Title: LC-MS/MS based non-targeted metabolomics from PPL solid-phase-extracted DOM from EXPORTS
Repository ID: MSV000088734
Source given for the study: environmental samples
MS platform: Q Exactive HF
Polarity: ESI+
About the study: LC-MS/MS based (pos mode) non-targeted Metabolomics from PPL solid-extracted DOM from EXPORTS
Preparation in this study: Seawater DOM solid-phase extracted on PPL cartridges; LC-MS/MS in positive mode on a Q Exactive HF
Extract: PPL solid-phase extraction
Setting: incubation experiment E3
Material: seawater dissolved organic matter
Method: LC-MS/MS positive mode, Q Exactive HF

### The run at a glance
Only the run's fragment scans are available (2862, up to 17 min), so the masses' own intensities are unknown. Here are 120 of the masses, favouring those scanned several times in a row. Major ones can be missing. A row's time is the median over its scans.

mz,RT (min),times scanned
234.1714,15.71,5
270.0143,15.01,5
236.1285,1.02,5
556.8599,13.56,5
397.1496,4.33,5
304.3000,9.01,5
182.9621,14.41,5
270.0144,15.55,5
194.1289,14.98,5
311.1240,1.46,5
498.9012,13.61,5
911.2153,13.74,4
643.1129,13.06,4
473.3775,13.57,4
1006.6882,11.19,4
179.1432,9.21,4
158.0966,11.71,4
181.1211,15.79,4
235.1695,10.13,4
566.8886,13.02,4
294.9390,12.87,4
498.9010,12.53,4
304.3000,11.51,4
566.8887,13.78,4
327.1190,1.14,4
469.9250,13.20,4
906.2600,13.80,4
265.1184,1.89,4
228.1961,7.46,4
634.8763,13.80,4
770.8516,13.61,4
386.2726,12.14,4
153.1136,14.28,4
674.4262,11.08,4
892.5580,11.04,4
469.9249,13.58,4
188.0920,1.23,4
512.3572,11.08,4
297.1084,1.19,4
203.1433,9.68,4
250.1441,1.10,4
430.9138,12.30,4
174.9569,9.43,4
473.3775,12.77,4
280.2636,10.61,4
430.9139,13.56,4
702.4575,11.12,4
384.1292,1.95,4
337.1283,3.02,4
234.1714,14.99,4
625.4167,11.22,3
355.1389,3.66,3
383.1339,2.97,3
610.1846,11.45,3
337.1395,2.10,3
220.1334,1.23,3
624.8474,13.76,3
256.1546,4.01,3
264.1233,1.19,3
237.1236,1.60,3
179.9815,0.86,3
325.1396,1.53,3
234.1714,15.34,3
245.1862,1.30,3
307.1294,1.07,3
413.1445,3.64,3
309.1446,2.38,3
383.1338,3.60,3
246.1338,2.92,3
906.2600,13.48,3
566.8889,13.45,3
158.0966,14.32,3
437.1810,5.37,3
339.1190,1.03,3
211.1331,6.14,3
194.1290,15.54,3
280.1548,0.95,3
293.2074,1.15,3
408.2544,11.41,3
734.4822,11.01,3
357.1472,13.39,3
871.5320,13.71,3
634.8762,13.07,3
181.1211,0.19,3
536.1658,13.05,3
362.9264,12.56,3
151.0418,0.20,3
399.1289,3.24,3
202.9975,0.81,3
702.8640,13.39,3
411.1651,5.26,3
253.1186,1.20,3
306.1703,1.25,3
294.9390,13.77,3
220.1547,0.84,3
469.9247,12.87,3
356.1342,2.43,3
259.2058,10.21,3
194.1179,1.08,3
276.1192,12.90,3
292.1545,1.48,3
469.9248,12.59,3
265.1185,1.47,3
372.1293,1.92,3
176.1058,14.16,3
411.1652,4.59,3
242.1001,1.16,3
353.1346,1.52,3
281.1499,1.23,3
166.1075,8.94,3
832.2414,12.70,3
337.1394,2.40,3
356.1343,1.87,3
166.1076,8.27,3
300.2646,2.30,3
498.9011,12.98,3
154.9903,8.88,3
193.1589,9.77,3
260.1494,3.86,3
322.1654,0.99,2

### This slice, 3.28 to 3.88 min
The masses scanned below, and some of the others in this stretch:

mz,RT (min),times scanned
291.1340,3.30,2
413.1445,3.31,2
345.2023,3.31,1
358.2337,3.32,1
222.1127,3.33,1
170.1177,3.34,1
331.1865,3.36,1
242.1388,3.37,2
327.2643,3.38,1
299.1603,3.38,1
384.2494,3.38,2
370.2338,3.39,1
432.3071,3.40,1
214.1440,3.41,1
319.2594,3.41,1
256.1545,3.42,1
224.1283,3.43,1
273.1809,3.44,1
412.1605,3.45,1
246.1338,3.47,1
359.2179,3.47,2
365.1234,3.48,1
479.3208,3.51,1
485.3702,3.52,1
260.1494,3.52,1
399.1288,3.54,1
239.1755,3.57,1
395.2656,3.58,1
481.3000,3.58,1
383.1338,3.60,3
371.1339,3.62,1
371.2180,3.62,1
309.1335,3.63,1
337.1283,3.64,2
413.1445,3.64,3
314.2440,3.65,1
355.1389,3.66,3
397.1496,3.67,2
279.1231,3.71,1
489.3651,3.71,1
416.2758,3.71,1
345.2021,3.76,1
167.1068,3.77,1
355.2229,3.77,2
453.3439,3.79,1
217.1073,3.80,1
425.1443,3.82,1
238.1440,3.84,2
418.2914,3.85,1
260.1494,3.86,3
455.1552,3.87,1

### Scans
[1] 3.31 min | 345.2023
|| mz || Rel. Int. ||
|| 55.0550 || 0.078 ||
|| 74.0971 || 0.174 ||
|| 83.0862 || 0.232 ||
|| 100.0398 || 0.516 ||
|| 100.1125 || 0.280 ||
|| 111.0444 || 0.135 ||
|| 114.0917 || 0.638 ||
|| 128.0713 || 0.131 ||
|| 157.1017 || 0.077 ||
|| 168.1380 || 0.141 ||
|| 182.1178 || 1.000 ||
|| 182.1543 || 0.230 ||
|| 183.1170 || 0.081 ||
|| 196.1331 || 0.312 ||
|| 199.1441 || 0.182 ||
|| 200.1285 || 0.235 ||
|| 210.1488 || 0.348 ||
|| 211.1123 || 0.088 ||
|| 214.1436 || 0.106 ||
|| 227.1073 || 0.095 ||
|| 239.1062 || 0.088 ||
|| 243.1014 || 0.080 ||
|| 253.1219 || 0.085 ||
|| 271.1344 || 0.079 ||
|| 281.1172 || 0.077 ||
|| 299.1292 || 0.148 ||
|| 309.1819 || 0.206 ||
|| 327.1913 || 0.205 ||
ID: Likely formula C16H28N2O6 ([M+H]+, ion C16H29N2O6+). Confidence 0.94. Likely class: Fatty Acyls.
Fragment ions: m/z 309.1819 C16H25N2O4+ loss of 2 H2O | m/z 227.1073 C15H15O2+ | m/z 214.1436 C11H20NO3+ loss of C5H9NO3 | m/z 211.1123 C15H15O+ | m/z 210.1488 C12H20NO2+ loss of C4H9NO4 | m/z 200.1285 C10H18NO3+ loss of C6H11NO3 | m/z 199.1441 C10H19N2O2+ loss of C6H10O4 | m/z 196.1331 C11H18NO2+ loss of C5H11NO4 | m/z 183.1170 C14H15+ | m/z 182.1543 C11H20NO+ loss of C5H9NO5 | m/z 182.1178 C10H16NO2+ loss of C6H13NO4 | m/z 168.1380 C10H18NO+ loss of C6H11NO5 | m/z 157.1017 C12H13+ | m/z 128.0713 C6H10NO2+ | m/z 114.0917 C6H12NO+ | m/z 111.0444 C6H7O2+ | m/z 100.1125 C6H14N+ | m/z 100.0398 C4H6NO2+ | m/z 83.0862 C6H11+ | m/z 74.0971 C4H12N+ | m/z 55.0550 C4H7+

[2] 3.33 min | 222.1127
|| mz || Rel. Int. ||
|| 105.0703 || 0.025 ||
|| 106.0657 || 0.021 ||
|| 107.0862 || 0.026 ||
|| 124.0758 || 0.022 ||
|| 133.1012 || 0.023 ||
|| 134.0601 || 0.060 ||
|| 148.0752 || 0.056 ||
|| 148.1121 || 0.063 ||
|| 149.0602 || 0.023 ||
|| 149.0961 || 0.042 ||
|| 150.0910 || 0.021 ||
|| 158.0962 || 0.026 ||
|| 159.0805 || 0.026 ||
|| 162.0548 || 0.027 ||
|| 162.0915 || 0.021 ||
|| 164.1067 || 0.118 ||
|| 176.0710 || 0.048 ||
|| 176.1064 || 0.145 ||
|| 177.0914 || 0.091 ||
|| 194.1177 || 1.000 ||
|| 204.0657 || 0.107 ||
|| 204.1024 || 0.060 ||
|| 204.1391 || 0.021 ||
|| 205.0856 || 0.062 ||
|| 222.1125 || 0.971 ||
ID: Ion formula C12H16NO3+; adduct and structure open. Confidence 1.00.
Fragment ions: m/z 222.1125 C12H16NO3+ precursor | m/z 204.1024 C12H14NO2+ loss of H2O | m/z 194.1177 C11H16NO2+ loss of CO | m/z 177.0914 C11H13O2+ loss of CH3NO | m/z 176.0710 C10H10NO2+ loss of C2H6O | m/z 164.1067 C10H14NO+ loss of C2H2O2 | m/z 149.0961 C10H13O+ loss of C2H3NO2 | m/z 148.1121 C10H14N+ loss of C2H2O3 | m/z 148.0752 C9H10NO+ loss of C3H6O2 | m/z 134.0601 C8H8NO+ loss of C4H8O2

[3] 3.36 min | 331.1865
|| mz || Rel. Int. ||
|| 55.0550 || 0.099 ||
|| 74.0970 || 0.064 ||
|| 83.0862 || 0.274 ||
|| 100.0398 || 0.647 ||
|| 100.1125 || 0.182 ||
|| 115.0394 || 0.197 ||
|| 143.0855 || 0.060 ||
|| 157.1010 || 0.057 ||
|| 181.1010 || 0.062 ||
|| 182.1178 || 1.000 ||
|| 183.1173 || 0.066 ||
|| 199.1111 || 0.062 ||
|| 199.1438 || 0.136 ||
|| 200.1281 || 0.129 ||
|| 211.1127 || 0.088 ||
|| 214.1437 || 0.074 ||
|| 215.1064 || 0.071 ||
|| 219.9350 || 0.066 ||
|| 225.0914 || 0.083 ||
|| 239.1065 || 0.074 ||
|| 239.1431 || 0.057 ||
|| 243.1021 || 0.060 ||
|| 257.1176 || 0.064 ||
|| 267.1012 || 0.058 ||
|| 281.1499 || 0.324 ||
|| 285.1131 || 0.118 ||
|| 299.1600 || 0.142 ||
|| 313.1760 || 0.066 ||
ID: Likely formula C15H26N2O6 ([M+H]+, ion C15H27N2O6+). Confidence 0.96.
Fragment ions: m/z 313.1760 C15H25N2O5+ loss of H2O | m/z 281.1499 C14H21N2O4+ | m/z 214.1437 C11H20NO3+ loss of C4H7NO3 | m/z 200.1281 C10H18NO3+ loss of C5H9NO3 | m/z 183.1173 C14H15+ | m/z 182.1178 C10H16NO2+ loss of C5H11NO4 | m/z 181.1010 C14H13+ | m/z 157.1010 C12H13+ | m/z 143.0855 C11H11+ | m/z 115.0394 C5H7O3+ | m/z 100.1125 C6H14N+ | m/z 100.0398 C4H6NO2+ | m/z 83.0862 C6H11+ | m/z 74.0970 C4H12N+ | m/z 55.0550 C4H7+

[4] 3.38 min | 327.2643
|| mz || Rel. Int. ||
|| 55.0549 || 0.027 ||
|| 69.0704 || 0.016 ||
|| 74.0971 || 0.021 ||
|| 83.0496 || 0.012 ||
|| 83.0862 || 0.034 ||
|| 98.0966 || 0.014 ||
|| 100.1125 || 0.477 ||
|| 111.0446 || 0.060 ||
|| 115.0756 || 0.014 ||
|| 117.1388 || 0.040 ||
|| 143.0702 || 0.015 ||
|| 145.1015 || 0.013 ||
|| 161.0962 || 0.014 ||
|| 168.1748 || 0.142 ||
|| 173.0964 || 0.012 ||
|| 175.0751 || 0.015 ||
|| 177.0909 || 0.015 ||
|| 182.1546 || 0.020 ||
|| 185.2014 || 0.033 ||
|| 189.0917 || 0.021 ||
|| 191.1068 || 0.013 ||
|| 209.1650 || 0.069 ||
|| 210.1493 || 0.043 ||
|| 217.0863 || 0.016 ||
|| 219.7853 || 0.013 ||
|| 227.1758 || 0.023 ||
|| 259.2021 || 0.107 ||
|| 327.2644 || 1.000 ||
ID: Likely formula C18H34N2O3 ([M+H]+, ion C18H35N2O3+). Confidence 0.97.
Fragment ions: m/z 327.2644 C18H35N2O3+ precursor | m/z 259.2021 C13H27N2O3+ loss of C5H8 | m/z 227.1758 C12H23N2O2+ loss of C6H12O | m/z 210.1493 C12H20NO2+ loss of C6H15NO | m/z 209.1650 C12H21N2O+ loss of C6H14O2 | m/z 185.2014 C11H25N2+ loss of C7H10O3 | m/z 182.1546 C11H20NO+ loss of C7H15NO2 | m/z 168.1748 C11H22N+ loss of C7H13NO3 | m/z 117.1388 C6H17N2+ | m/z 111.0446 C6H7O2+ | m/z 100.1125 C6H14N+ | m/z 83.0862 C6H11+ | m/z 74.0971 C4H12N+ | m/z 55.0549 C4H7+

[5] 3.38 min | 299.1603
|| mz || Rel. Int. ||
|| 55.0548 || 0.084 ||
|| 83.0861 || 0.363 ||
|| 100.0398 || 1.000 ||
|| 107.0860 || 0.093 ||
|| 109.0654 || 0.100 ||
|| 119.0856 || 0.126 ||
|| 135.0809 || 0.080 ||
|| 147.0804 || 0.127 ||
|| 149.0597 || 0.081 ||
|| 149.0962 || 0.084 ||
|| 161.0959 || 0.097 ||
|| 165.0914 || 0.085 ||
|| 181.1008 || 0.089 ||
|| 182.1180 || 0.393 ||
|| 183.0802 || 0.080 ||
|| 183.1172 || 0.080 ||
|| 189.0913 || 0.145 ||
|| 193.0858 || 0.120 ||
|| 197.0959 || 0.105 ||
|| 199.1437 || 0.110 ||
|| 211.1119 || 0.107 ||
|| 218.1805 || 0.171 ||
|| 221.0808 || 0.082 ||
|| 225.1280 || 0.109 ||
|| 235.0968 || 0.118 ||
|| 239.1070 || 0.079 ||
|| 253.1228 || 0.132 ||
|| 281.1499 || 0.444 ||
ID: Ion formula probably C14H23N2O5+. Confidence 0.59.
Fragment ions: m/z 281.1499 C14H21N2O4+ loss of H2O | m/z 235.0968 C13H15O4+ | m/z 221.0808 C12H13O4+ | m/z 193.0858 C11H13O3+ loss of C3H10N2O2 | m/z 189.0913 C12H13O2+ | m/z 183.0802 C13H11O+ | m/z 182.1180 C10H16NO2+ loss of C4H7NO3 | m/z 165.0914 C10H13O2+ loss of C4H10N2O3 | m/z 161.0959 C11H13O+ loss of C3H10N2O4 | m/z 149.0962 C10H13O+ loss of C4H10N2O4 | m/z 149.0597 C9H9O2+ loss of C5H14N2O3 | m/z 147.0804 C10H11O+ loss of C4H12N2O4 | m/z 135.0809 C9H11O+ loss of C5H12N2O4 | m/z 119.0856 C9H11+ loss of C5H12N2O5 | m/z 109.0654 C7H9O+ loss of C7H14N2O4 | m/z 107.0860 C8H11+ loss of C6H12N2O5 | m/z 100.0398 C4H6NO2+ loss of C10H17NO3 | m/z 83.0861 C6H11+ | m/z 55.0548 C4H7+

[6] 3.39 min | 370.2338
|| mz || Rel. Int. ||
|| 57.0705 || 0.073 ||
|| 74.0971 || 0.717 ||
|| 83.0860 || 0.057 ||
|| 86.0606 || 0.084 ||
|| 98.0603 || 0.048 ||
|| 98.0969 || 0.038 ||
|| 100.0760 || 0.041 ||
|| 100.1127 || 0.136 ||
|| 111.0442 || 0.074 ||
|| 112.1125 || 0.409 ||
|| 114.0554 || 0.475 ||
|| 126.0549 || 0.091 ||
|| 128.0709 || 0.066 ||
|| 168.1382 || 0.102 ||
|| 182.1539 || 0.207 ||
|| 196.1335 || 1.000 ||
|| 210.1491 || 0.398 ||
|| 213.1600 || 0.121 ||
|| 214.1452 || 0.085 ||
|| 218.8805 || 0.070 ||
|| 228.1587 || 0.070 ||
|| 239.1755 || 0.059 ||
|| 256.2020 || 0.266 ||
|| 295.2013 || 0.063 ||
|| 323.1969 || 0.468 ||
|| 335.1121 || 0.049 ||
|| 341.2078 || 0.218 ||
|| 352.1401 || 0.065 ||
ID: Ion formula probably C18H32N3O5+. Confidence 0.73.
Fragment ions: m/z 341.2078 C17H29N2O5+ loss of CH3N | m/z 323.1969 C17H27N2O4+ loss of CH5NO | m/z 256.2020 C13H26N3O2+ loss of C5H6O3 | m/z 239.1755 C13H23N2O2+ loss of C5H9NO3 | m/z 214.1452 C11H20NO3+ loss of C7H12N2O2 | m/z 213.1600 C11H21N2O2+ loss of C7H11NO3 | m/z 210.1491 C12H20NO2+ loss of C6H12N2O3 | m/z 196.1335 C11H18NO2+ loss of C7H14N2O3 | m/z 182.1539 C11H20NO+ loss of C7H12N2O4 | m/z 168.1382 C10H18NO+ | m/z 128.0709 C6H10NO2+ | m/z 126.0549 C6H8NO2+ | m/z 114.0554 C5H8NO2+ | m/z 112.1125 C7H14N+ | m/z 111.0442 C6H7O2+ | m/z 100.1127 C6H14N+ | m/z 100.0760 C5H10NO+ | m/z 98.0603 C5H8NO+ | m/z 86.0606 C4H8NO+ | m/z 83.0860 C6H11+ | m/z 74.0971 C4H12N+ | m/z 57.0705 C4H9+

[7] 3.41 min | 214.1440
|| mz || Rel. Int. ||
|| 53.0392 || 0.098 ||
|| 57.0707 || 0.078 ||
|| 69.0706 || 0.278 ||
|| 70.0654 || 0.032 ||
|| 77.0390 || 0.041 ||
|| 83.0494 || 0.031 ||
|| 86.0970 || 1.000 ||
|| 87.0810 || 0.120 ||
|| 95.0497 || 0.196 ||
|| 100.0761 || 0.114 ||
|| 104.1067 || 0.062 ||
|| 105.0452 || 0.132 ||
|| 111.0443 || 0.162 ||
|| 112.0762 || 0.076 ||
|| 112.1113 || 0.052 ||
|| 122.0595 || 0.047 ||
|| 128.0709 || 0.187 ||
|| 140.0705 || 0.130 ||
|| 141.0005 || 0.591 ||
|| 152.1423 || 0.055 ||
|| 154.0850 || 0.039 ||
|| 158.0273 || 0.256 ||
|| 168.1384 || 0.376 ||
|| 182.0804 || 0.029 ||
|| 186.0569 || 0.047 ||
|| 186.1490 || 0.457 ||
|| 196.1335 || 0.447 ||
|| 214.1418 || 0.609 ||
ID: Mass differences fit H2O to 196.1335, CO to 186.1490, CH2O2 to 168.1384. By mass alone: 168.1384 C10H18NO+, 128.0709 C6H10NO2+, 112.0762 C6H10NO+, 111.0443 C6H7O2+, 100.0761 C5H10NO+, 95.0497 C6H7O+, 87.0810 C5H11O+, 86.0970 C5H12N+, 69.0706 C5H9+, 53.0392 C4H5+. Formula: undetermined. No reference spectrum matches.

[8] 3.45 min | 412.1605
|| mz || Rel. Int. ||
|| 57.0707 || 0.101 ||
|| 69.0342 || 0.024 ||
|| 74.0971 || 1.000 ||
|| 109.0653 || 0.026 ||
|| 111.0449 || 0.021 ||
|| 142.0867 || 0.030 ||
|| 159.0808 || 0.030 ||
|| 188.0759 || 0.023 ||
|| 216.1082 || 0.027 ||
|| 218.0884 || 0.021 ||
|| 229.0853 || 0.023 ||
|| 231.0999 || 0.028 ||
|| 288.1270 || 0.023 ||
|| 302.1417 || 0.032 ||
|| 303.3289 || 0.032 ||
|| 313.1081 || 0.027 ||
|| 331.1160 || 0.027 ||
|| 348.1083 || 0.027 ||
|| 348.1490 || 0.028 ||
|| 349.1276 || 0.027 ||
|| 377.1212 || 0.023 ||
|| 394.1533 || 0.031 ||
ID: Ion formula probably C19H26NO9+. Confidence 0.68.
Fragment ions: m/z 57.0707 C4H9+

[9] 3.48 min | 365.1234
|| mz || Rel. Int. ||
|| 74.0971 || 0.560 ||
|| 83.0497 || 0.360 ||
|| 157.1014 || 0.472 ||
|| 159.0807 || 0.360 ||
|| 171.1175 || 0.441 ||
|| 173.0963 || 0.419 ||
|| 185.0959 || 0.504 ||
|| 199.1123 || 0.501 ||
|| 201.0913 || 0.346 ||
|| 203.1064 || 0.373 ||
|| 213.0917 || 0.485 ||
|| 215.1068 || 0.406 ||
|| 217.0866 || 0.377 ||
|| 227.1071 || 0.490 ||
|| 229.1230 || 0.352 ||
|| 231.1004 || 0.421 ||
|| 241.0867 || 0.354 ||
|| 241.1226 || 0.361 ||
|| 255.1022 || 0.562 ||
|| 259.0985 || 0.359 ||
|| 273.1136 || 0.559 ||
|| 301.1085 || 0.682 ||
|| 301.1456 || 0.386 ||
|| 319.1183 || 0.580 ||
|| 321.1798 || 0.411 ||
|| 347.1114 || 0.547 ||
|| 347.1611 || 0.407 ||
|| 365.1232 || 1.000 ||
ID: Ion formula C18H21O8+; adduct and structure open. Confidence 1.00.
Fragment ions: m/z 365.1232 C18H21O8+ precursor | m/z 319.1183 C17H19O6+ loss of CH2O2 | m/z 301.1085 C17H17O5+ loss of CH2O2 + H2O | m/z 273.1136 C16H17O4+ loss of C2H4O4 | m/z 255.1022 C16H15O3+ loss of C2H6O5 | m/z 241.1226 C16H17O2+ loss of C2H4O6 | m/z 241.0867 C15H13O3+ loss of C3H8O5 | m/z 229.1230 C15H17O2+ loss of C3H4O6 | m/z 227.1071 C15H15O2+ loss of C3H6O6 | m/z 217.0866 C13H13O3+ loss of C5H8O5 | m/z 215.1068 C14H15O2+ loss of C4H6O6 | m/z 213.0917 C14H13O2+ loss of C4H8O6 | m/z 203.1064 C13H15O2+ loss of C5H6O6 | m/z 201.0913 C13H13O2+ loss of C5H8O6 | m/z 199.1123 C14H15O+ loss of C4H6O7 | m/z 185.0959 C13H13O+ loss of C5H8O7 | m/z 173.0963 C12H13O+ loss of C6H8O7 | m/z 171.1175 C13H15+ loss of C5H6O8 | m/z 159.0807 C11H11O+ | m/z 157.1014 C12H13+ | m/z 83.0497 C5H7O+

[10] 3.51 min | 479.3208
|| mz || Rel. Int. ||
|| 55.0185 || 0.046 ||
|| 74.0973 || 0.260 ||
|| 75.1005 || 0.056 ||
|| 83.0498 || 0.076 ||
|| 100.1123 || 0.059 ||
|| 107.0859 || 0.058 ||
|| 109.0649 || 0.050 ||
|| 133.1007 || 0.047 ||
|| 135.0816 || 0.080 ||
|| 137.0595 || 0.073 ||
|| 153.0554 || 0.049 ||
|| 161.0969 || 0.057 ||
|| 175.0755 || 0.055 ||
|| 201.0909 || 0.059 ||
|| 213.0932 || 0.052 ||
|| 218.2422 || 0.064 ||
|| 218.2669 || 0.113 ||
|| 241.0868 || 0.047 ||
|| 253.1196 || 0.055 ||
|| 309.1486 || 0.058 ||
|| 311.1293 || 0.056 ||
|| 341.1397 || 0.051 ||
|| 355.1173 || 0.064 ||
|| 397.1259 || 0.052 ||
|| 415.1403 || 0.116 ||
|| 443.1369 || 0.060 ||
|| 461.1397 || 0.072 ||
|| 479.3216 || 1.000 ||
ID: Ion formula probably C23H44N4NaO5+. This ion alone may not settle the call. Confidence 0.83.
Fragment ions: m/z 479.3216 C23H44N4NaO5+ precursor | m/z 253.1196 C12H17N2O4+ | m/z 241.0868 C15H13O3+ | m/z 201.0909 C13H13O2+ | m/z 175.0755 C11H11O2+ | m/z 161.0969 C11H13O+ | m/z 153.0554 C8H9O3+ | m/z 137.0595 C8H9O2+ | m/z 135.0816 C9H11O+ | m/z 133.1007 C10H13+ | m/z 109.0649 C7H9O+ | m/z 107.0859 C8H11+ | m/z 100.1123 C6H14N+ | m/z 83.0498 C5H7O+ | m/z 74.0973 C4H12N+ | m/z 55.0185 C3H3O+

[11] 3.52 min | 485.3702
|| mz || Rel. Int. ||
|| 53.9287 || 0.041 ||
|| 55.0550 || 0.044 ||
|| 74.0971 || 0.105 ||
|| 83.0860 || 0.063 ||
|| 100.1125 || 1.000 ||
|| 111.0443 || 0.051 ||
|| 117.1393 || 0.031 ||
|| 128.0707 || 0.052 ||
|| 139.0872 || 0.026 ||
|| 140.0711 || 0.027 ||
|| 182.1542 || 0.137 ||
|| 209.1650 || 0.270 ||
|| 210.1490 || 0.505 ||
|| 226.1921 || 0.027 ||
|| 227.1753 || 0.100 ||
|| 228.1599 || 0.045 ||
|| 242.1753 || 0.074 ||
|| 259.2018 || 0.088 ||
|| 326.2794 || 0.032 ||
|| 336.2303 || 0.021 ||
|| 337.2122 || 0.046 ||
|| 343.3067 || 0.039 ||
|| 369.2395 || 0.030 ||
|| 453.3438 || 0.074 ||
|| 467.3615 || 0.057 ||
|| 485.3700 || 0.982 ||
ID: Likely formula C25H48N4O5 ([M+H]+, ion C25H49N4O5+). Confidence 1.00.
Fragment ions: m/z 485.3700 C25H49N4O5+ precursor | m/z 467.3615 C25H47N4O4+ loss of H2O | m/z 453.3438 C24H45N4O4+ loss of CH4O | m/z 259.2018 C13H27N2O3+ | m/z 242.1753 C13H24NO3+ | m/z 228.1599 C12H22NO3+ | m/z 227.1753 C12H23N2O2+ | m/z 210.1490 C12H20NO2+ | m/z 209.1650 C12H21N2O+ | m/z 182.1542 C11H20NO+ | m/z 128.0707 C6H10NO2+ | m/z 111.0443 C6H7O2+ | m/z 100.1125 C6H14N+ | m/z 83.0860 C6H11+ | m/z 74.0971 C4H12N+ | m/z 55.0550 C4H7+

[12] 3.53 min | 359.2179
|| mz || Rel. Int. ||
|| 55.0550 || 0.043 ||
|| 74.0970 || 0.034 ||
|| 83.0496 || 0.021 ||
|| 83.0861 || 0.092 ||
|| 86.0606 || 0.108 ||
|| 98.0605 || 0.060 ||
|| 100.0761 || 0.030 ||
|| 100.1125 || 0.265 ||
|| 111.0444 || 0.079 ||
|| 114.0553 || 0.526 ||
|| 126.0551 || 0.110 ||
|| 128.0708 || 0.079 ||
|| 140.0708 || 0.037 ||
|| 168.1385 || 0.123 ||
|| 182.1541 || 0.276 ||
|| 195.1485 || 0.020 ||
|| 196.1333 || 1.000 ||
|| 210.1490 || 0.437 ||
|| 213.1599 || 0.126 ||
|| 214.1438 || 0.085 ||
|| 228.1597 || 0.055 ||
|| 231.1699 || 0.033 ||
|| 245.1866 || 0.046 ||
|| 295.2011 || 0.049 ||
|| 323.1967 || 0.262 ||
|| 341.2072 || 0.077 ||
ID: Likely formula C17H30N2O6 ([M+H]+, ion C17H31N2O6+). Confidence 0.99.
Fragment ions: m/z 245.1866 C12H25N2O3+ loss of C5H6O3 | m/z 228.1597 C12H22NO3+ loss of C5H9NO3 | m/z 214.1438 C11H20NO3+ loss of C6H11NO3 | m/z 213.1599 C11H21N2O2+ loss of C6H10O4 | m/z 210.1490 C12H20NO2+ loss of C5H11NO4 | m/z 196.1333 C11H18NO2+ loss of C6H13NO4 | m/z 182.1541 C11H20NO+ loss of C6H11NO5 | m/z 168.1385 C10H18NO+ loss of C7H13NO5 | m/z 128.0708 C6H10NO2+ | m/z 126.0551 C6H8NO2+ | m/z 114.0553 C5H8NO2+ | m/z 111.0444 C6H7O2+ | m/z 100.1125 C6H14N+ | m/z 98.0605 C5H8NO+ | m/z 86.0606 C4H8NO+ | m/z 83.0861 C6H11+ | m/z 55.0550 C4H7+
Possible structures for C17H30N2O6 [M+H]+ (probability): O=C(O)CCCCC(=O)NCCCCCCNC(=O)CCCC(=O)O (in silico): 0.13 | none of these: 0.87

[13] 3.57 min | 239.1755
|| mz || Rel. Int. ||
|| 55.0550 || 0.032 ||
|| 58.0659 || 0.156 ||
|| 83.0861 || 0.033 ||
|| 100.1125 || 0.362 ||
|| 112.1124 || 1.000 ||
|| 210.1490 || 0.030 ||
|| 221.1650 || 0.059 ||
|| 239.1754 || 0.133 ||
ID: Ion formula C13H23N2O2+; adduct and structure open. Confidence 0.99.
Fragment ions: m/z 239.1754 C13H23N2O2+ precursor | m/z 221.1650 C13H21N2O+ loss of H2O | m/z 112.1124 C7H14N+ loss of C6H9NO2 | m/z 100.1125 C6H14N+ loss of C7H9NO2 | m/z 58.0659 C3H8N+ loss of C10H15NO2

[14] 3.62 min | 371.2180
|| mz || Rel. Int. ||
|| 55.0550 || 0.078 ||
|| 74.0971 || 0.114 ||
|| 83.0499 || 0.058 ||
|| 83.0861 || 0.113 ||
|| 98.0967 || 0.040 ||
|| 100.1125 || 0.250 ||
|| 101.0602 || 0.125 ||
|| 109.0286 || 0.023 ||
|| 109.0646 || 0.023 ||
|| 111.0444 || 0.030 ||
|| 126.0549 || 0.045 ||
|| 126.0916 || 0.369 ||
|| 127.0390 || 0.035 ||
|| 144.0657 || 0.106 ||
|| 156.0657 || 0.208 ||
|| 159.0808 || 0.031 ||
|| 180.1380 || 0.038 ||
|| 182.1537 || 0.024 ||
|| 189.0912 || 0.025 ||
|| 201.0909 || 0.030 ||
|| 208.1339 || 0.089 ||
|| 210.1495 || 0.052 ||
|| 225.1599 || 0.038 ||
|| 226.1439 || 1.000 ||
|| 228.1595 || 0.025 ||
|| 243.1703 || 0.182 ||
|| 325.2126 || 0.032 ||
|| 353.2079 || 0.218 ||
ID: Likely formula C18H30N2O6 ([M+H]+, ion C18H31N2O6+). Confidence 0.85.
Fragment ions: m/z 353.2079 C18H29N2O5+ loss of H2O | m/z 243.1703 C12H23N2O3+ loss of C6H8O3 | m/z 226.1439 C12H20NO3+ loss of C6H11NO3 | m/z 210.1495 C12H20NO2+ loss of C6H11NO4 | m/z 208.1339 C12H18NO2+ loss of C6H13NO4 | m/z 156.0657 C7H10NO3+ | m/z 144.0657 C6H10NO3+ | m/z 126.0916 C7H12NO+ | m/z 126.0549 C6H8NO2+ | m/z 101.0602 C5H9O2+ | m/z 100.1125 C6H14N+ | m/z 98.0967 C6H12N+ | m/z 83.0861 C6H11+ | m/z 83.0499 C5H7O+ | m/z 74.0971 C4H12N+ | m/z 55.0550 C4H7+

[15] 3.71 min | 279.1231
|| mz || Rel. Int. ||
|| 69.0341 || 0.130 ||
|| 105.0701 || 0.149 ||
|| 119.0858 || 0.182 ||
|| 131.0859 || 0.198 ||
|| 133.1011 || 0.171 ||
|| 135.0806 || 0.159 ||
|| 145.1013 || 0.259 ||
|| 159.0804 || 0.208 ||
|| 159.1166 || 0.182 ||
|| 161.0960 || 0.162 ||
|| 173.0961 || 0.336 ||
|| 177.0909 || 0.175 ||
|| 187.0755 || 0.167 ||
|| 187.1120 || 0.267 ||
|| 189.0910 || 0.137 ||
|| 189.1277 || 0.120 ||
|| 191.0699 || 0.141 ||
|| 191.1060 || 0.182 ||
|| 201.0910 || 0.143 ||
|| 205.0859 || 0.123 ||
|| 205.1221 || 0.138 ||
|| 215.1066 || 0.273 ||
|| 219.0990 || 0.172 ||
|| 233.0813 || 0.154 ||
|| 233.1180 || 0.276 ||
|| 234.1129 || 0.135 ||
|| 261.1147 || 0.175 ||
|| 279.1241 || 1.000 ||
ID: Ion formula C15H19O5+; adduct and structure open. Confidence 1.00.
Fragment ions: m/z 279.1241 C15H19O5+ precursor | m/z 233.1180 C14H17O3+ loss of CH2O2 | m/z 233.0813 C13H13O4+ loss of C2H6O | m/z 215.1066 C14H15O2+ loss of CH2O2 + H2O | m/z 205.1221 C13H17O2+ loss of C2H2O3 | m/z 205.0859 C12H13O3+ loss of C3H6O2 | m/z 201.0910 C13H13O2+ loss of C2H6O3 | m/z 189.1277 C13H17O+ loss of C2H2O4 | m/z 189.0910 C12H13O2+ loss of C3H6O3 | m/z 187.1120 C13H15O+ loss of C2H4O4 | m/z 187.0755 C12H11O2+ loss of C3H8O3 | m/z 177.0909 C11H13O2+ loss of C4H6O3 | m/z 173.0961 C12H13O+ loss of C3H6O4 | m/z 161.0960 C11H13O+ loss of C4H6O4 | m/z 159.1166 C12H15+ loss of C3H4O5 | m/z 159.0804 C11H11O+ loss of C4H8O4 | m/z 145.1013 C11H13+ loss of C4H6O5 | m/z 135.0806 C9H11O+ loss of C6H8O4 | m/z 133.1011 C10H13+ loss of C5H6O5 | m/z 131.0859 C10H11+ loss of C5H8O5 | m/z 119.0858 C9H11+ loss of C6H8O5 | m/z 105.0701 C8H9+ loss of C7H10O5 | m/z 69.0341 C4H5O+

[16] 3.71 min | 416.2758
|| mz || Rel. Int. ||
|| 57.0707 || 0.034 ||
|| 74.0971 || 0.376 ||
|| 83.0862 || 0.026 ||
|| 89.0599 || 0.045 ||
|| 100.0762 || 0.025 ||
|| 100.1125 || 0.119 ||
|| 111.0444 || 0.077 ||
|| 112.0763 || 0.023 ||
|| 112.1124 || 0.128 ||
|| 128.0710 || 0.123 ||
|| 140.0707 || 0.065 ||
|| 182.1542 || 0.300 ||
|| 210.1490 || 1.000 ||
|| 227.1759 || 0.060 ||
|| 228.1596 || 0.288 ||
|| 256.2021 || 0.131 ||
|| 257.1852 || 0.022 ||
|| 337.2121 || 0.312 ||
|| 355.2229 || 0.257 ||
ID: By mass alone: 140.0707 C7H10NO2+, 128.0710 C6H10NO2+, 112.1124 C7H14N+, 111.0444 C6H7O2+, 100.1125 C6H14N+, 74.0971 C4H12N+. Formula: undetermined. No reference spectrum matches.

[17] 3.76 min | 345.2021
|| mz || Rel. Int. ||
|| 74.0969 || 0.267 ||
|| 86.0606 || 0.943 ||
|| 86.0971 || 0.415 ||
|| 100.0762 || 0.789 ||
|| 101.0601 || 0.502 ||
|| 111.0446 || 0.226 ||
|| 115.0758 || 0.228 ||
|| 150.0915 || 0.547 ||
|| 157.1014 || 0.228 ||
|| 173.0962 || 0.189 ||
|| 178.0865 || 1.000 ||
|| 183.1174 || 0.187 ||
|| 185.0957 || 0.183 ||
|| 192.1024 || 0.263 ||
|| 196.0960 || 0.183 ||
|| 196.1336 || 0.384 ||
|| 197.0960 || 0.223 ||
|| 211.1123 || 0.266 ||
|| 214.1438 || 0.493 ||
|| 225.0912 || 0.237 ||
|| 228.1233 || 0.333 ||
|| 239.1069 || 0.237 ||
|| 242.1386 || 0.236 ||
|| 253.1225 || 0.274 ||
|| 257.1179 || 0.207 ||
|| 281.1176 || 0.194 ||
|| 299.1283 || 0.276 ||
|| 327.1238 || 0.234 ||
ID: Likely formula C16H28N2O6 ([M+H]+, ion C16H29N2O6+). Confidence 0.96. Likely class: Carboxylic acids and derivatives.
Fragment ions: m/z 242.1386 C12H20NO4+ loss of C4H9NO2 | m/z 228.1233 C11H18NO4+ loss of C5H11NO2 | m/z 214.1438 C11H20NO3+ loss of C5H9NO3 | m/z 211.1123 C15H15O+ | m/z 197.0960 C14H13O+ | m/z 196.1336 C11H18NO2+ loss of C5H11NO4 | m/z 183.1174 C14H15+ | m/z 178.0865 C10H12NO2+ | m/z 173.0962 C12H13O+ | m/z 157.1014 C12H13+ | m/z 150.0915 C9H12NO+ loss of C7H17NO5 | m/z 115.0758 C6H11O2+ | m/z 111.0446 C6H7O2+ | m/z 101.0601 C5H9O2+ | m/z 100.0762 C5H10NO+ | m/z 86.0971 C5H12N+ | m/z 86.0606 C4H8NO+ | m/z 74.0969 C4H12N+

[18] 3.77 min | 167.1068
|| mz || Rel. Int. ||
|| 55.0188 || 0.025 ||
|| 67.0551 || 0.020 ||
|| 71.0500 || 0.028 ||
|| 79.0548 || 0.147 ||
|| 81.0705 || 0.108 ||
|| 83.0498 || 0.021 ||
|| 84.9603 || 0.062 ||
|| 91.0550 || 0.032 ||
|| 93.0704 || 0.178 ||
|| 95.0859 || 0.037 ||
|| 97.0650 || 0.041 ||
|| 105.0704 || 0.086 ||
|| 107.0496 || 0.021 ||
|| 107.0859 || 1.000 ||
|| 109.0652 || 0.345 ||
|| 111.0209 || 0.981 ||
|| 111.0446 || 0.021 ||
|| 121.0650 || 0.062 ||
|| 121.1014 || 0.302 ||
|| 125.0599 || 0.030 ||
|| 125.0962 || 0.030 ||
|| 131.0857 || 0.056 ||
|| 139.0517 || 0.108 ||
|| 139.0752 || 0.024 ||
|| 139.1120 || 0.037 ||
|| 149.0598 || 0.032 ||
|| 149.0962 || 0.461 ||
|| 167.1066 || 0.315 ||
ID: Ion formula C10H15O2+; adduct and structure open. Confidence 1.00.
Fragment ions: m/z 167.1066 C10H15O2+ precursor | m/z 149.0962 C10H13O+ loss of H2O | m/z 131.0857 C10H11+ loss of 2 H2O | m/z 121.1014 C9H13+ loss of CH2O2 | m/z 121.0650 C8H9O+ loss of C2H6O | m/z 109.0652 C7H9O+ loss of C3H6O | m/z 107.0859 C8H11+ loss of C2H4O2 | m/z 105.0704 C8H9+ loss of C2H6O2 | m/z 97.0650 C6H9O+ loss of C4H6O | m/z 93.0704 C7H9+ loss of C3H6O2 | m/z 81.0705 C6H9+ loss of C4H6O2 | m/z 79.0548 C6H7+ loss of C4H8O2

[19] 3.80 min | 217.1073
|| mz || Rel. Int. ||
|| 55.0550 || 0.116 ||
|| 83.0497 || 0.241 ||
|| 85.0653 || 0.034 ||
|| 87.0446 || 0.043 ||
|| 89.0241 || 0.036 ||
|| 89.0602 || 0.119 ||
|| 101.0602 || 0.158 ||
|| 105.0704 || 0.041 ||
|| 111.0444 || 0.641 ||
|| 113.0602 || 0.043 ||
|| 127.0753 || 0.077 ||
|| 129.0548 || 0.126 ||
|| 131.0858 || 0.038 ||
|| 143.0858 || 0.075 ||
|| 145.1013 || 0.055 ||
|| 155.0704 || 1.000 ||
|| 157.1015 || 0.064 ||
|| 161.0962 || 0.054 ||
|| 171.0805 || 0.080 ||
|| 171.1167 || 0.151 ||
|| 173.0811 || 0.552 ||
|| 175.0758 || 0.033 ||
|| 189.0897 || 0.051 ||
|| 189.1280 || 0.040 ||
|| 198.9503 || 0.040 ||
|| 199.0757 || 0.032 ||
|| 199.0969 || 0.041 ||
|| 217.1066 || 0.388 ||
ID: Likely formula C10H16O5 ([M+H]+, ion C10H17O5+). Confidence 0.86.
Fragment ions: m/z 217.1066 C10H17O5+ precursor | m/z 199.0969 C10H15O4+ loss of H2O | m/z 173.0811 C8H13O4+ loss of C2H4O | m/z 155.0704 C8H11O3+ loss of C2H6O2 | m/z 129.0548 C6H9O3+ loss of C4H8O2 | m/z 127.0753 C7H11O2+ loss of C3H6O3 | m/z 113.0602 C6H9O2+ loss of C4H8O3 | m/z 111.0444 C6H7O2+ loss of C4H10O3 | m/z 105.0704 C8H9+ | m/z 101.0602 C5H9O2+ loss of C5H8O3 | m/z 89.0602 C4H9O2+ loss of C6H8O3 | m/z 87.0446 C4H7O2+ loss of C6H10O3 | m/z 83.0497 C5H7O+ loss of C5H10O4 | m/z 55.0550 C4H7+ loss of C6H10O5

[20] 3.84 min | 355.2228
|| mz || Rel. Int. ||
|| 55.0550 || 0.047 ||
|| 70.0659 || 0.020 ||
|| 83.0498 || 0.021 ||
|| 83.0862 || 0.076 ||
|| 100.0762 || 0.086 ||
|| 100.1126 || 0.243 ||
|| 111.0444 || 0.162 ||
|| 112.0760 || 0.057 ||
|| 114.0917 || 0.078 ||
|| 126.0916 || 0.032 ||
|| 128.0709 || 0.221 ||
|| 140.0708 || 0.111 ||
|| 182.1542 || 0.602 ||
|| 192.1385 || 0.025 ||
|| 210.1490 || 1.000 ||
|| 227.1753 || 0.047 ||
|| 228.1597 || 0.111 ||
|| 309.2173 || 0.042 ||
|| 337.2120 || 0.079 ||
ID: Ion formula C18H31N2O5+; adduct and structure open. Confidence 0.99.
Fragment ions: m/z 228.1597 C12H22NO3+ loss of C6H9NO2 | m/z 227.1753 C12H23N2O2+ loss of C6H8O3 | m/z 210.1490 C12H20NO2+ loss of C6H11NO3 | m/z 182.1542 C11H20NO+ loss of C7H11NO4 | m/z 140.0708 C7H10NO2+ | m/z 128.0709 C6H10NO2+ | m/z 114.0917 C6H12NO+ | m/z 112.0760 C6H10NO+ | m/z 111.0444 C6H7O2+ | m/z 100.1126 C6H14N+ | m/z 100.0762 C5H10NO+ | m/z 83.0862 C6H11+ | m/z 55.0550 C4H7+

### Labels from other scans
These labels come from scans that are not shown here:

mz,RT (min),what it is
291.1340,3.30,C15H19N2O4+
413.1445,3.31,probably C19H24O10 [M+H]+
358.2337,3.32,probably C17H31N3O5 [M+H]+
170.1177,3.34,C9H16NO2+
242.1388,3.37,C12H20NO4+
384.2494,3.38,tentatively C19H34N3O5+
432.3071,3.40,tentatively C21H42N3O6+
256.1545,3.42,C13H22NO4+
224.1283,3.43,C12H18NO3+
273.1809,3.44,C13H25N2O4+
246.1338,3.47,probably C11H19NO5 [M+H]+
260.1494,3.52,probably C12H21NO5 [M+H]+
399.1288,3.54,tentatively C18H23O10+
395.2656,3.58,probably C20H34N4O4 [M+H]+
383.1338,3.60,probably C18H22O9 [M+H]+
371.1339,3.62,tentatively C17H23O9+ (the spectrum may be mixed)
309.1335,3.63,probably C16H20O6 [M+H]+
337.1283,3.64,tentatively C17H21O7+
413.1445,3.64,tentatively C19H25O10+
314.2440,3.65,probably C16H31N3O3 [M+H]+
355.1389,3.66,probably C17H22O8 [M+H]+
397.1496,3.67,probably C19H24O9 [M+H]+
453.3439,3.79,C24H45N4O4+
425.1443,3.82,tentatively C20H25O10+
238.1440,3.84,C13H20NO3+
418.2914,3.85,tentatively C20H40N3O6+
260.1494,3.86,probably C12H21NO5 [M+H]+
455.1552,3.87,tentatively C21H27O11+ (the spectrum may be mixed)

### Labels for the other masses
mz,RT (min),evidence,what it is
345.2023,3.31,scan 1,probably C16H28N2O6 [M+H]+
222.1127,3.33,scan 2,C12H16NO3+
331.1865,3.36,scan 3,probably C15H26N2O6 [M+H]+
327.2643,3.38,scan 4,probably C18H34N2O3 [M+H]+
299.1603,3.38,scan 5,tentatively C14H23N2O5+
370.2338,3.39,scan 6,tentatively C18H32N3O5+
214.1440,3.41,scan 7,unlabelled
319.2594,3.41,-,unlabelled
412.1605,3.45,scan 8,tentatively C19H26NO9+
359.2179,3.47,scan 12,probably C17H30N2O6 [M+H]+
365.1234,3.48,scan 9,C18H21O8+
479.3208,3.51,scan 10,tentatively C23H44N4NaO5+
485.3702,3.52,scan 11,probably C25H48N4O5 [M+H]+
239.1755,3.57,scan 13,C13H23N2O2+
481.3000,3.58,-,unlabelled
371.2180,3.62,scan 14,probably C18H30N2O6 [M+H]+
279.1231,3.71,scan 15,C15H19O5+
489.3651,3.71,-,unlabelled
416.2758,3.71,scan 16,unlabelled
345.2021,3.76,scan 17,probably C16H28N2O6 [M+H]+
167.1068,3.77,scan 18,C10H15O2+
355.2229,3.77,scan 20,C18H31N2O5+
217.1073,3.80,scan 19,probably C10H16O5 [M+H]+